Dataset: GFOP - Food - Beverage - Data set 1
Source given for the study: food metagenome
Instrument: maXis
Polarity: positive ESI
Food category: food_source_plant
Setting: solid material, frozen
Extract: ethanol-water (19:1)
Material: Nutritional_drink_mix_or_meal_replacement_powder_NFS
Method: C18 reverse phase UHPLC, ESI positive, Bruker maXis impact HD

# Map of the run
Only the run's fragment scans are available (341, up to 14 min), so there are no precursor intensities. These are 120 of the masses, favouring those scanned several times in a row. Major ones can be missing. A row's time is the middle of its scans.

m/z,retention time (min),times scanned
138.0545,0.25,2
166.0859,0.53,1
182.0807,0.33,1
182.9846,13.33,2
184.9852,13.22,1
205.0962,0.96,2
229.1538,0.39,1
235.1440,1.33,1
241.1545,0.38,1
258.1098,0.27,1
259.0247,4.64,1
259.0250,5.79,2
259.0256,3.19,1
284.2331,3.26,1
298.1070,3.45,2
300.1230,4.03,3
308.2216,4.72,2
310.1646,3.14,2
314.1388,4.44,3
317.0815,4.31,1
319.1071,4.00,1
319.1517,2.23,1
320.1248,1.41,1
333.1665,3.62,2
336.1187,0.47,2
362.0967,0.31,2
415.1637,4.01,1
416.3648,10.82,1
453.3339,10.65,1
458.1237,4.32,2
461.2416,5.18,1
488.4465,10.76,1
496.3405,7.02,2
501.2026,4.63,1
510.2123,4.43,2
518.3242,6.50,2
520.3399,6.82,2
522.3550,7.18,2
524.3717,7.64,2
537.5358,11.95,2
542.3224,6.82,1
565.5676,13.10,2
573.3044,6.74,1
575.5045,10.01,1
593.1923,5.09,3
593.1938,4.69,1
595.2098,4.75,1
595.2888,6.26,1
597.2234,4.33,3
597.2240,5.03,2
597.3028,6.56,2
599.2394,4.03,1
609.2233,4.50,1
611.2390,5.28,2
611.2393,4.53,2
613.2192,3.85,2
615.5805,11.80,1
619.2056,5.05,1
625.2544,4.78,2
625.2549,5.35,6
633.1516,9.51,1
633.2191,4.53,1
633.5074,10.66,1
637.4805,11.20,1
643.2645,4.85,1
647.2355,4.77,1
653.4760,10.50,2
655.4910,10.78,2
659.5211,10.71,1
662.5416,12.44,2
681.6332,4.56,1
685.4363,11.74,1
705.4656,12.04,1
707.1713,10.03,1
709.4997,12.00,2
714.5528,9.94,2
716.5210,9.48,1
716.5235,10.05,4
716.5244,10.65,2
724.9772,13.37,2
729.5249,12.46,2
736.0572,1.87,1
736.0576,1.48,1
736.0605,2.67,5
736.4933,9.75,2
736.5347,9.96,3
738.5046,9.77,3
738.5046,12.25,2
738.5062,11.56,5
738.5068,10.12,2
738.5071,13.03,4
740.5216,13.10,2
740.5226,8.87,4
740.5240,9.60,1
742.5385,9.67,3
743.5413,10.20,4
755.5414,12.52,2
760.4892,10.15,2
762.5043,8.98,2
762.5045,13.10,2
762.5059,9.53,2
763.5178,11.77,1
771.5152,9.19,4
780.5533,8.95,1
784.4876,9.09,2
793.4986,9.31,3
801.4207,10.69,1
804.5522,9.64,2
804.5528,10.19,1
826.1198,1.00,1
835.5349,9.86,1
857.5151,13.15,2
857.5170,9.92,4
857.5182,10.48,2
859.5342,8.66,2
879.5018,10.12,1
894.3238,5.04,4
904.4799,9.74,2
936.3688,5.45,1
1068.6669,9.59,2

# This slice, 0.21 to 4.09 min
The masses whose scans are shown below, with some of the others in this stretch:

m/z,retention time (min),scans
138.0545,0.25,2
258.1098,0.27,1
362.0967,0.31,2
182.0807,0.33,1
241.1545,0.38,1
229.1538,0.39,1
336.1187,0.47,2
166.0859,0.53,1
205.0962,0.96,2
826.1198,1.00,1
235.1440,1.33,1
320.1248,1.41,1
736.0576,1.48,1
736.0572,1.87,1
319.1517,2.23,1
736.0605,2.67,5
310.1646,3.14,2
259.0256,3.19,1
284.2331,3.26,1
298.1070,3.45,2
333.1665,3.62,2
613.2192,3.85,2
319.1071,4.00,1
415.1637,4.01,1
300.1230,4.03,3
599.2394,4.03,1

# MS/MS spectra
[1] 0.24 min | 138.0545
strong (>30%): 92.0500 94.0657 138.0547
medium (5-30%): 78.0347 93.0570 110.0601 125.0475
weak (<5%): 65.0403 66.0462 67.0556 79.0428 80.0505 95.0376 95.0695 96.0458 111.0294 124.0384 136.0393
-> The ion is C7H8NO2+. Estimated probability 1.00. Class: Pyridines and derivatives.
Peak formulas, by exact mass: 78.0347 C5H4N+ loss of C2H4O2; 92.0500 C6H6N+ loss of CH2O2; 93.0570 C6H7N+•; 94.0657 C6H8N+ loss of CO2; 110.0601 C6H8NO+ loss of CO; 125.0475 C6H7NO2+•; 138.0547 C7H8NO2+ precursor

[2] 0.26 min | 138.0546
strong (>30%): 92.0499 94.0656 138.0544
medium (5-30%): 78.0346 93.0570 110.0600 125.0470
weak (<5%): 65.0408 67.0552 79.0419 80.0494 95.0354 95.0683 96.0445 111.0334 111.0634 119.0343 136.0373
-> The ion is C7H8NO2+. Estimated probability 1.00. Class: Pyridines and derivatives.
Peak formulas, by exact mass: 78.0346 C5H4N+ loss of C2H4O2; 92.0499 C6H6N+ loss of CH2O2; 93.0570 C6H7N+•; 94.0656 C6H8N+ loss of CO2; 96.0445 C5H6NO+ loss of C2H2O; 110.0600 C6H8NO+ loss of CO; 125.0470 C6H7NO2+•; 138.0544 C7H8NO2+ precursor

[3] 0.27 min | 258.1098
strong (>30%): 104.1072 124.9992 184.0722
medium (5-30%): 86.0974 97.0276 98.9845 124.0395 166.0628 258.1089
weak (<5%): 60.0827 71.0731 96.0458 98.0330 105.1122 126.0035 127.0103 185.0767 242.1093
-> Neutral formula C8H20NO6P ([M+H]+); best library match Glycero-3-phosphocholine, SMILES C[N+](C)(C)CCOP(=O)([O-])OCC(O)CO. Ambiguous: LPE O-3:0 (CCCOCC(O)COP(=O)(O)OCCN) fits too. (Lipids and lipid-like molecules / Glycerophospholipids).
Peak formulas, by exact mass: 86.0974 C5H12N+ loss of C3H9O6P; 98.9845 H4O4P+ loss of C8H17NO2; 104.1072 C5H14NO+ loss of C3H7O5P; 124.9992 C2H6O4P+ loss of C6H15NO2; 166.0628 C5H13NO3P+ loss of C3H8O3; 184.0722 C5H15NO4P+ loss of C3H6O2; 258.1089 C8H21NO6P+ precursor

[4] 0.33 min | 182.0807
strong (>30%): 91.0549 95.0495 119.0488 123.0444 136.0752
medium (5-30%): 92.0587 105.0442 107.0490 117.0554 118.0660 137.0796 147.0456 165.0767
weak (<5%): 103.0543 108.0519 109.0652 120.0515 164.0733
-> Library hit: Tyrosine; C9H11NO3; [M+H]+; c1cc(CC(N)C(=O)O)ccc1O. Alternative with the same formula: 3-Hydroxyphenylalanine (NC(Cc1cccc(O)c1)C(=O)O). (Carboxylic acids and derivatives).
Peak formulas, by exact mass: 91.0549 C7H7+ loss of C2H5NO3; 95.0495 C6H7O+ loss of C3H5NO2; 103.0543 C8H7+ loss of CH5NO3; 107.0490 C7H7O+ loss of C2H5NO2; 109.0652 C7H9O+ loss of C2H3NO2; 117.0554 C5H9O3+ loss of C4H3N; 118.0660 C8H8N+ loss of CH2O2 + H2O; 119.0488 C8H7O+ loss of CH5NO2; 123.0444 C7H7O2+ loss of C2H5NO; 136.0752 C8H10NO+ loss of CH2O2

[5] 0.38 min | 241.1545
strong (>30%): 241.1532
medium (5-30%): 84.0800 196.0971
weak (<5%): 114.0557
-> Ion C12H21N2O3+, likely [M+H]+ of C12H20N2O3; structure open. Estimated probability 0.92.
Peak formulas, by exact mass: 84.0800 C5H10N+ loss of C7H11NO3; 114.0557 C5H8NO2+ loss of C7H13NO; 196.0971 C10H14NO3+ loss of C2H7N; 241.1532 C12H21N2O3+ precursor
Chance of each structure for C12H20N2O3 [M+H]+: CN(C)CC1CCCN1C(=O)C1CC1C(=O)O, p=12%; none of these, p=88%

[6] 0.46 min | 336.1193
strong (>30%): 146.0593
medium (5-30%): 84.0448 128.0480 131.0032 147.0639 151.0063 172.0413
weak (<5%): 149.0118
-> The ion is C15H18N3O6+. Estimated probability 0.92.
Peak formulas, by exact mass: 84.0448 C4H6NO+; 146.0593 C9H8NO+ loss of C6H10N2O5

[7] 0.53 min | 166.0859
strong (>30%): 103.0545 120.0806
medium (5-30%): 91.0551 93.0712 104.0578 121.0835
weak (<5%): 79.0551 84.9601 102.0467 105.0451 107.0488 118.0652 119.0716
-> Level 2: Phenylalanine | C9H11NO2 | [M+H]+ | NC(Cc1ccccc1)C(=O)O. Class: Organic acids and derivatives / Carboxylic acids and derivatives.
Peak formulas, by exact mass: 79.0551 C6H7+ loss of C3H5NO2; 91.0551 C7H7+ benzyl/tropylium; 103.0545 C8H7+ loss of CH5NO2; 120.0806 C8H10N+ phenylalanine immonium

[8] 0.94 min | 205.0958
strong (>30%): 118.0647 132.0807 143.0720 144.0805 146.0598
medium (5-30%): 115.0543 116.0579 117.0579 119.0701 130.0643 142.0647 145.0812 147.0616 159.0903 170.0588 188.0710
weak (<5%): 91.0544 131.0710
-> [M+H]+ of Tryptophan (C11H12N2O2); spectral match. NC(Cc1c[nH]c2ccccc12)C(=O)O. Compound class: Organoheterocyclic compounds / Indoles and derivatives.
Peak formulas, by exact mass: 91.0544 C7H7+ loss of C4H6N2O2; 115.0543 C9H7+ loss of C2H6N2O2; 117.0579 C8H7N+•; 118.0647 C8H8N+ loss of C3H5NO2; 130.0643 C9H8N+ indolylmethyl (quinolinium); 132.0807 C9H10N+ loss of C2H3NO2; 142.0647 C10H8N+ loss of CH5NO2; 143.0720 C10H9N+•; 144.0805 C10H10N+ loss of CH3NO2; 146.0598 C9H8NO+ loss of C2H5NO; 188.0710 C11H10NO2+ loss of NH3

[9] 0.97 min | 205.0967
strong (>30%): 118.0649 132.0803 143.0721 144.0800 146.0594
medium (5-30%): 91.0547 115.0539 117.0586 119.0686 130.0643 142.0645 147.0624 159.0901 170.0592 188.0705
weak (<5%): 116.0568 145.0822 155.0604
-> Tryptophan, C11H12N2O2, [M+H]+, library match (level 2). SMILES NC(Cc1c[nH]c2ccccc12)C(=O)O. Class: Indoles and derivatives.
Peak formulas, by exact mass: 91.0547 C7H7+ loss of C4H6N2O2; 115.0539 C9H7+ loss of C2H6N2O2; 118.0649 C8H8N+ loss of C3H5NO2; 130.0643 C9H8N+ indolylmethyl (quinolinium); 132.0803 C9H10N+ loss of C2H3NO2; 142.0645 C10H8N+ loss of CH5NO2; 143.0721 C10H9N+•; 144.0800 C10H10N+ loss of CH3NO2; 146.0594 C9H8NO+ loss of C2H5NO; 170.0592 C11H8NO+ loss of H2O + NH3; 188.0705 C11H10NO2+ loss of NH3

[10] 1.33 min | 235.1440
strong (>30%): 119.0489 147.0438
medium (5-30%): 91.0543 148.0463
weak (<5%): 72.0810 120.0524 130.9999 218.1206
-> [M+H]+ of Coumaroyl putrescin (C13H18N2O2); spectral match. NCCCCNC(=O)C=Cc1ccc(O)cc1. Belongs to Phenylpropanoids and polyketides > Cinnamic acids and derivatives.
Peak formulas, by exact mass: 91.0543 C7H7+ benzyl/tropylium; 119.0489 C8H7O+ loss of C5H12N2O; 147.0438 C9H7O2+ coumaroyl acylium

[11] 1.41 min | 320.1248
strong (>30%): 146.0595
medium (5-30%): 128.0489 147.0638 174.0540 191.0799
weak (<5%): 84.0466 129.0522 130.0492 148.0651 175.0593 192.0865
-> Ion C15H18N3O5+, likely [M+H]+ of C15H17N3O5; structure open. Estimated probability 0.99.
Peak formulas, by exact mass: 128.0489 C9H6N+ loss of C6H12N2O5; 130.0492 C5H8NO3+ loss of C10H10N2O2; 146.0595 C9H8NO+ loss of C6H10N2O4; 174.0540 C10H8NO2+ loss of C5H10N2O3
Chance of each structure for C15H17N3O5 [M+H]+: NC(=O)CCC(NC(=O)CC1C(=O)Nc2ccccc21)C(=O)O (in silico), p=15%; none of these, p=85%

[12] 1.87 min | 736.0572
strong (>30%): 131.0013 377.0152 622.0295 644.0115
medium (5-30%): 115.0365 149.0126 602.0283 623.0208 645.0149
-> Candidate ion formulas, none certain: C20H28NNaO25P+ 0.22.

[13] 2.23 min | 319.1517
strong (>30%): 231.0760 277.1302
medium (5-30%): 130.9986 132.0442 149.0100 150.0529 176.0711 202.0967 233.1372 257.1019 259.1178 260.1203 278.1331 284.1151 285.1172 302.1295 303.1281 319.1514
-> Tentative composition C14H19N6O3+. Estimated probability 0.77.
Peak formulas, by exact mass: 132.0442 C8H6NO+ loss of C6H13N5O2; 176.0711 C10H10NO2+ loss of C4H9N5O; 202.0967 C11H12N3O+ loss of C3H7N3O2; 231.0760 C12H11N2O3+ loss of C2H8N4; 257.1019 C13H13N4O2+ loss of CH6N2O; 259.1178 C13H15N4O2+ loss of CH4N2O; 277.1302 C13H17N4O3+ loss of CH2N2; 284.1151 C14H14N5O2+ loss of H2O + NH3; 319.1514 C14H19N6O3+ precursor

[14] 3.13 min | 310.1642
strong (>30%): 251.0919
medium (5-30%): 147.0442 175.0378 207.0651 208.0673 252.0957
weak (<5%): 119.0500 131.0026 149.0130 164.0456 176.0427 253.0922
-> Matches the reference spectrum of Sinapine. Formula C16H24NO5, ion [M]+, structure COc1cc(C=CC(=O)OCC[N+](C)(C)C)cc(OC)c1O. Belongs to Phenylpropanoids and polyketides > Cinnamic acids and derivatives.
Peak formulas, by exact mass: 119.0500 C8H7O+ loss of C8H17NO4; 147.0442 C9H7O2+ coumaroyl acylium; 207.0651 C11H11O4+ loss of C5H13NO; 251.0919 C13H15O5+ loss of C3H9N

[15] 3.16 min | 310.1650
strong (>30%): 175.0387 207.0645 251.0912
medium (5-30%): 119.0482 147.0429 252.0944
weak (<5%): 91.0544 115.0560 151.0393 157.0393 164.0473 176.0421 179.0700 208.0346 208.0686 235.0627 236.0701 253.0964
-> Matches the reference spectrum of Sinapine. Formula C16H24NO5, ion [M]+, structure O(C)c1cc(C=CC(=O)OCC[N+](C)(C)C)cc(OC)c1O. (Phenylpropanoids and polyketides > Cinnamic acids and derivatives).
Peak formulas, by exact mass: 119.0482 C8H7O+ loss of C8H17NO4; 151.0393 C8H7O3+ loss of C8H17NO2; 179.0700 C10H11O3+ loss of C6H13NO2; 207.0645 C11H11O4+ loss of C5H13NO; 251.0912 C13H15O5+ loss of C3H9N

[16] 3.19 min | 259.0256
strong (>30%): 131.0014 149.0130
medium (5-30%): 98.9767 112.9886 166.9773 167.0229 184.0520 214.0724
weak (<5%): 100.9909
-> Likely metal adduct ion. Estimated probability 0.82.

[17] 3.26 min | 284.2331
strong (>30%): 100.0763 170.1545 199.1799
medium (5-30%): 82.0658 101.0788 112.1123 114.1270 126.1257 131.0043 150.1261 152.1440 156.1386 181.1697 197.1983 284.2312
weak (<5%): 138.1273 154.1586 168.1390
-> Candidate ion formulas, none certain: C15H30N3O2+ 0.41.

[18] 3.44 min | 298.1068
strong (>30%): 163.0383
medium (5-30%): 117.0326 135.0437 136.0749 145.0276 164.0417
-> The ion is C17H16NO4+. Estimated probability 0.91.
Peak formulas, by exact mass: 117.0326 C8H5O+ loss of C9H11NO3; 135.0437 C8H7O2+ loss of C9H9NO2; 136.0749 C8H10NO+ loss of C9H6O3; 145.0276 C9H5O2+ loss of C8H11NO2; 163.0383 C9H7O3+ loss of C8H9NO

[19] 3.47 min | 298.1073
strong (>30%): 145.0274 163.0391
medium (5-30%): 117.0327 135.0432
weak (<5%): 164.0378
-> The ion is C17H16NO4+. Estimated probability 0.91.
Peak formulas, by exact mass: 117.0327 C8H5O+ loss of C9H11NO3; 135.0432 C8H7O2+ loss of C9H9NO2; 145.0274 C9H5O2+ loss of C8H11NO2; 163.0391 C9H7O3+ loss of C8H9NO

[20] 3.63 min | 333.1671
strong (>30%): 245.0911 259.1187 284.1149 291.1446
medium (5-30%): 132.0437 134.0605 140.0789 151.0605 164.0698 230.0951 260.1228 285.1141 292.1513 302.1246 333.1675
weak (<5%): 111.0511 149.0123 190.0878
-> Ion C15H21N6O3+, likely [M+H]+ of C15H20N6O3; structure open. Estimated probability 0.71.
Peak formulas, by exact mass: 132.0437 C8H6NO+; 134.0605 C8H8NO+ loss of C7H13N5O2; 151.0605 C6H7N4O+ loss of C9H14N2O2; 164.0698 C9H10NO2+ loss of C6H11N5O; 245.0911 C13H13N2O3+ loss of C2H8N4; 259.1187 C13H15N4O2+ loss of C2H6N2O; 284.1149 C14H14N5O2+; 291.1446 C14H19N4O3+ loss of CH2N2; 292.1513 C14H20N4O3+•; 302.1246 C14H16N5O3+ loss of CH5N; 333.1675 C15H21N6O3+ precursor

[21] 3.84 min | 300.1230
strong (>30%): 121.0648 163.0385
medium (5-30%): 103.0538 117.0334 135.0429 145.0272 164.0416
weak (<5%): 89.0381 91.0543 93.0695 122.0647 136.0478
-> Level 2: n-trans-caffeoyltyramine | C17H17NO4 | [M+H]+ | c1(CCNC(=O)C=Cc2ccc(O)c(O)c2)ccc(O)cc1. Compound class: Phenylpropanoids and polyketides / Cinnamic acids and derivatives.
Peak formulas, by exact mass: 89.0381 C7H5+; 91.0543 C7H7+ benzyl/tropylium; 93.0695 C7H9+; 103.0538 C8H7+ loss of C9H11NO4; 117.0334 C8H5O+ loss of C9H13NO3; 121.0648 C8H9O+ loss of C9H9NO3; 163.0385 C9H7O3+ caffeoyl acylium

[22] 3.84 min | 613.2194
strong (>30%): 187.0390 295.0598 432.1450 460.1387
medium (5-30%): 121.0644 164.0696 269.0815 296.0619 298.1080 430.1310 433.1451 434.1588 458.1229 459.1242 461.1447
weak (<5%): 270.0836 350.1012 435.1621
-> Ion C34H33N2O9+, likely [M+H]+ of C34H32N2O9; structure open. Estimated probability 0.94.
Peak formulas, by exact mass: 121.0644 C8H9O+; 164.0696 C9H10NO2+; 187.0390 C11H7O3+; 269.0815 C16H13O4+; 295.0598 C17H11O5+; 298.1080 C17H16NO4+; 432.1450 C25H22NO6+ loss of C9H11NO3; 433.1451 C29H21O4+ loss of C5H12N2O5; 434.1588 C25H24NO6+ loss of C9H9NO3; 458.1229 C26H20NO7+ loss of C8H13NO2; 460.1387 C26H22NO7+ loss of C8H11NO2
Chance of each structure for C34H32N2O9 [M+H]+: O=C(NCCc1ccc(O)cc1)C1=Cc2cc(O)c(O)cc2C(c2ccc(O)c(O)c2)C1C(=O)NCC(O)c1ccc(O)cc1 (in silico), p=6%; O=C(NCC(O)c1ccc(O)cc1)C1=Cc2cc(O)c(O)cc2C(c2ccc(O)c(O)c2)C1C(=O)NCCc1ccc(O)cc1 (in silico), p=5%; none of these, p=89%

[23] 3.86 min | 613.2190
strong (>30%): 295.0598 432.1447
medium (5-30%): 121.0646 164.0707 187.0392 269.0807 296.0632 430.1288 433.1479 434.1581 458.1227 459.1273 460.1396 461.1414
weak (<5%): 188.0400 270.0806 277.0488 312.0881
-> Ion C34H33N2O9+, likely [M+H]+ of C34H32N2O9; structure open. Estimated probability 0.94.
Peak formulas, by exact mass: 121.0646 C8H9O+; 164.0707 C9H10NO2+; 187.0392 C11H7O3+; 269.0807 C16H13O4+; 295.0598 C17H11O5+; 430.1288 C25H20NO6+ loss of C9H13NO3; 432.1447 C25H22NO6+ loss of C9H11NO3; 434.1581 C25H24NO6+ loss of C9H9NO3; 458.1227 C26H20NO7+ loss of C8H13NO2; 460.1396 C26H22NO7+ loss of C8H11NO2
Chance of each structure for C34H32N2O9 [M+H]+: O=C(NCCc1ccc(O)cc1)C1=Cc2cc(O)c(O)cc2C(c2ccc(O)c(O)c2)C1C(=O)NCC(O)c1ccc(O)cc1 (in silico), p=6%; O=C(NCC(O)c1ccc(O)cc1)C1=Cc2cc(O)c(O)cc2C(c2ccc(O)c(O)c2)C1C(=O)NCCc1ccc(O)cc1 (in silico), p=5%; none of these, p=89%

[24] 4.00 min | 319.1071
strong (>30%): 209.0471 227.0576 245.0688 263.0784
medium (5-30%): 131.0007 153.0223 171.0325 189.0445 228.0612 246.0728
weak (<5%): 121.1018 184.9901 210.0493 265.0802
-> Candidate ion formulas, none certain: C11H19N4O5S+ 0.16.

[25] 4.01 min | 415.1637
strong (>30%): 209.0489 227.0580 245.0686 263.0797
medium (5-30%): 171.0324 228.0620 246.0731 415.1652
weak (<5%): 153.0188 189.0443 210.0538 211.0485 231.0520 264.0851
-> Candidate ion formulas, none certain: C17H27N4O6S+ 0.11.

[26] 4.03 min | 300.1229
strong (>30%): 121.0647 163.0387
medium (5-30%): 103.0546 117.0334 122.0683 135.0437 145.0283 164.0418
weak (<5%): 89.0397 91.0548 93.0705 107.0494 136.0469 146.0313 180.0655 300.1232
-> Neutral formula C17H17NO4 ([M+H]+); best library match n-trans-caffeoyltyramine, SMILES O=C(C=Cc1ccc(O)c(O)c1)NCCc1ccc(O)cc1. (Phenylpropanoids and polyketides > Cinnamic acids and derivatives).
Peak formulas, by exact mass: 91.0548 C7H7+ benzyl/tropylium; 93.0705 C7H9+; 103.0546 C8H7+ loss of C9H11NO4; 107.0494 C7H7O+ hydroxybenzyl; 117.0334 C8H5O+ loss of C9H13NO3; 121.0647 C8H9O+ loss of C9H9NO3; 135.0437 C8H7O2+ loss of C9H11NO2; 145.0283 C9H5O2+ loss of C8H13NO2; 163.0387 C9H7O3+ caffeoyl acylium; 180.0655 C9H10NO3+ loss of C8H8O; 300.1232 C17H18NO4+ precursor

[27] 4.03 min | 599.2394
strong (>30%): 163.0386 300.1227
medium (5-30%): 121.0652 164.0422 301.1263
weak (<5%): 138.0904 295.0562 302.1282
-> Elutes with scan 21, and the two masses fit one molecule, C17H17NO4, as [M+H]+ there and [2M+H]+ here. [2M+H]+ of C17H17NO4; a weak lead is n-trans-caffeoyltyramine, O=C(C=Cc1ccc(O)c(O)c1)NCCc1ccc(O)cc1 or something close to it. This ion alone may not settle the call. Estimated probability 0.69.
Peak formulas, by exact mass: 121.0652 C8H9O+; 163.0386 C9H7O3+; 300.1227 C17H18NO4+

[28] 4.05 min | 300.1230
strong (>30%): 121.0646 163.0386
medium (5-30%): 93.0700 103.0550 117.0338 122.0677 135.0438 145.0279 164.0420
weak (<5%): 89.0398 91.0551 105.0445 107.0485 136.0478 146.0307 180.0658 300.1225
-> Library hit: n-trans-caffeoyltyramine; C17H17NO4; [M+H]+; O=C(C=Cc1ccc(O)c(O)c1)NCCc1ccc(O)cc1. Class: Phenylpropanoids and polyketides > Cinnamic acids and derivatives.
Peak formulas, by exact mass: 91.0551 C7H7+ benzyl/tropylium; 93.0700 C7H9+; 103.0550 C8H7+ loss of C9H11NO4; 107.0485 C7H7O+ hydroxybenzyl; 117.0338 C8H5O+ loss of C9H13NO3; 121.0646 C8H9O+ loss of C9H9NO3; 135.0438 C8H7O2+ loss of C9H11NO2; 145.0279 C9H5O2+ loss of C8H13NO2; 163.0386 C9H7O3+ caffeoyl acylium; 180.0658 C9H10NO3+ loss of C8H8O; 300.1225 C17H18NO4+ precursor

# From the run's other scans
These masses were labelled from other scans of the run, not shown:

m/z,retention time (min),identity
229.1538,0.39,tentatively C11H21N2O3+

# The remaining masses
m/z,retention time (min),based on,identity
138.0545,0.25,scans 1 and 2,C7H8NO2+
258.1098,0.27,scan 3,"putatively Glycero-3-phosphocholine or an isomer, C8H20NO6P [M+H]+"
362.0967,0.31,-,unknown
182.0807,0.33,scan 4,"putatively Tyrosine or an isomer, C9H11NO3 [M+H]+"
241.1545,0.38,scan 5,probably C12H20N2O3 [M+H]+
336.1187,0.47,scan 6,C15H18N3O6+
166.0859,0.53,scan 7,"putatively Phenylalanine, C9H11NO2 [M+H]+"
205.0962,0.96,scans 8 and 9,"putatively Tryptophan, C11H12N2O2 [M+H]+"
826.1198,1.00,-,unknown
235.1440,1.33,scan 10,"putatively Coumaroyl putrescin, C13H18N2O2 [M+H]+"
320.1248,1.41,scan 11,probably C15H17N3O5 [M+H]+
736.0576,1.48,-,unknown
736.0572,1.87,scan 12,unknown
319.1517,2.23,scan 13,tentatively C14H19N6O3+
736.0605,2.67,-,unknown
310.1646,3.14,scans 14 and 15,"putatively Sinapine, C16H24NO5 [M]+"
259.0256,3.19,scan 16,probably a metal adduct ion
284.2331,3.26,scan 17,unknown
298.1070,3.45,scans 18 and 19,C17H16NO4+
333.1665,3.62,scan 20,probably C15H20N6O3 [M+H]+
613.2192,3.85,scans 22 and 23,probably C34H32N2O9 [M+H]+
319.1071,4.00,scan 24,unknown
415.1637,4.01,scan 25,unknown
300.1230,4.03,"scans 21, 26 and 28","putatively n-trans-caffeoyltyramine, C17H17NO4 [M+H]+"
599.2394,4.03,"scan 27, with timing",probably [2M+H]+ of the molecule that gives 300.1230 (putatively n-trans-caffeoyltyramine)

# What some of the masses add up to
- At 4.03 min, 2 masses probably come from one molecule, putatively n-trans-caffeoyltyramine (C17H17NO4): 300.1230 [M+H]+ and 599.2394 [2M+H]+.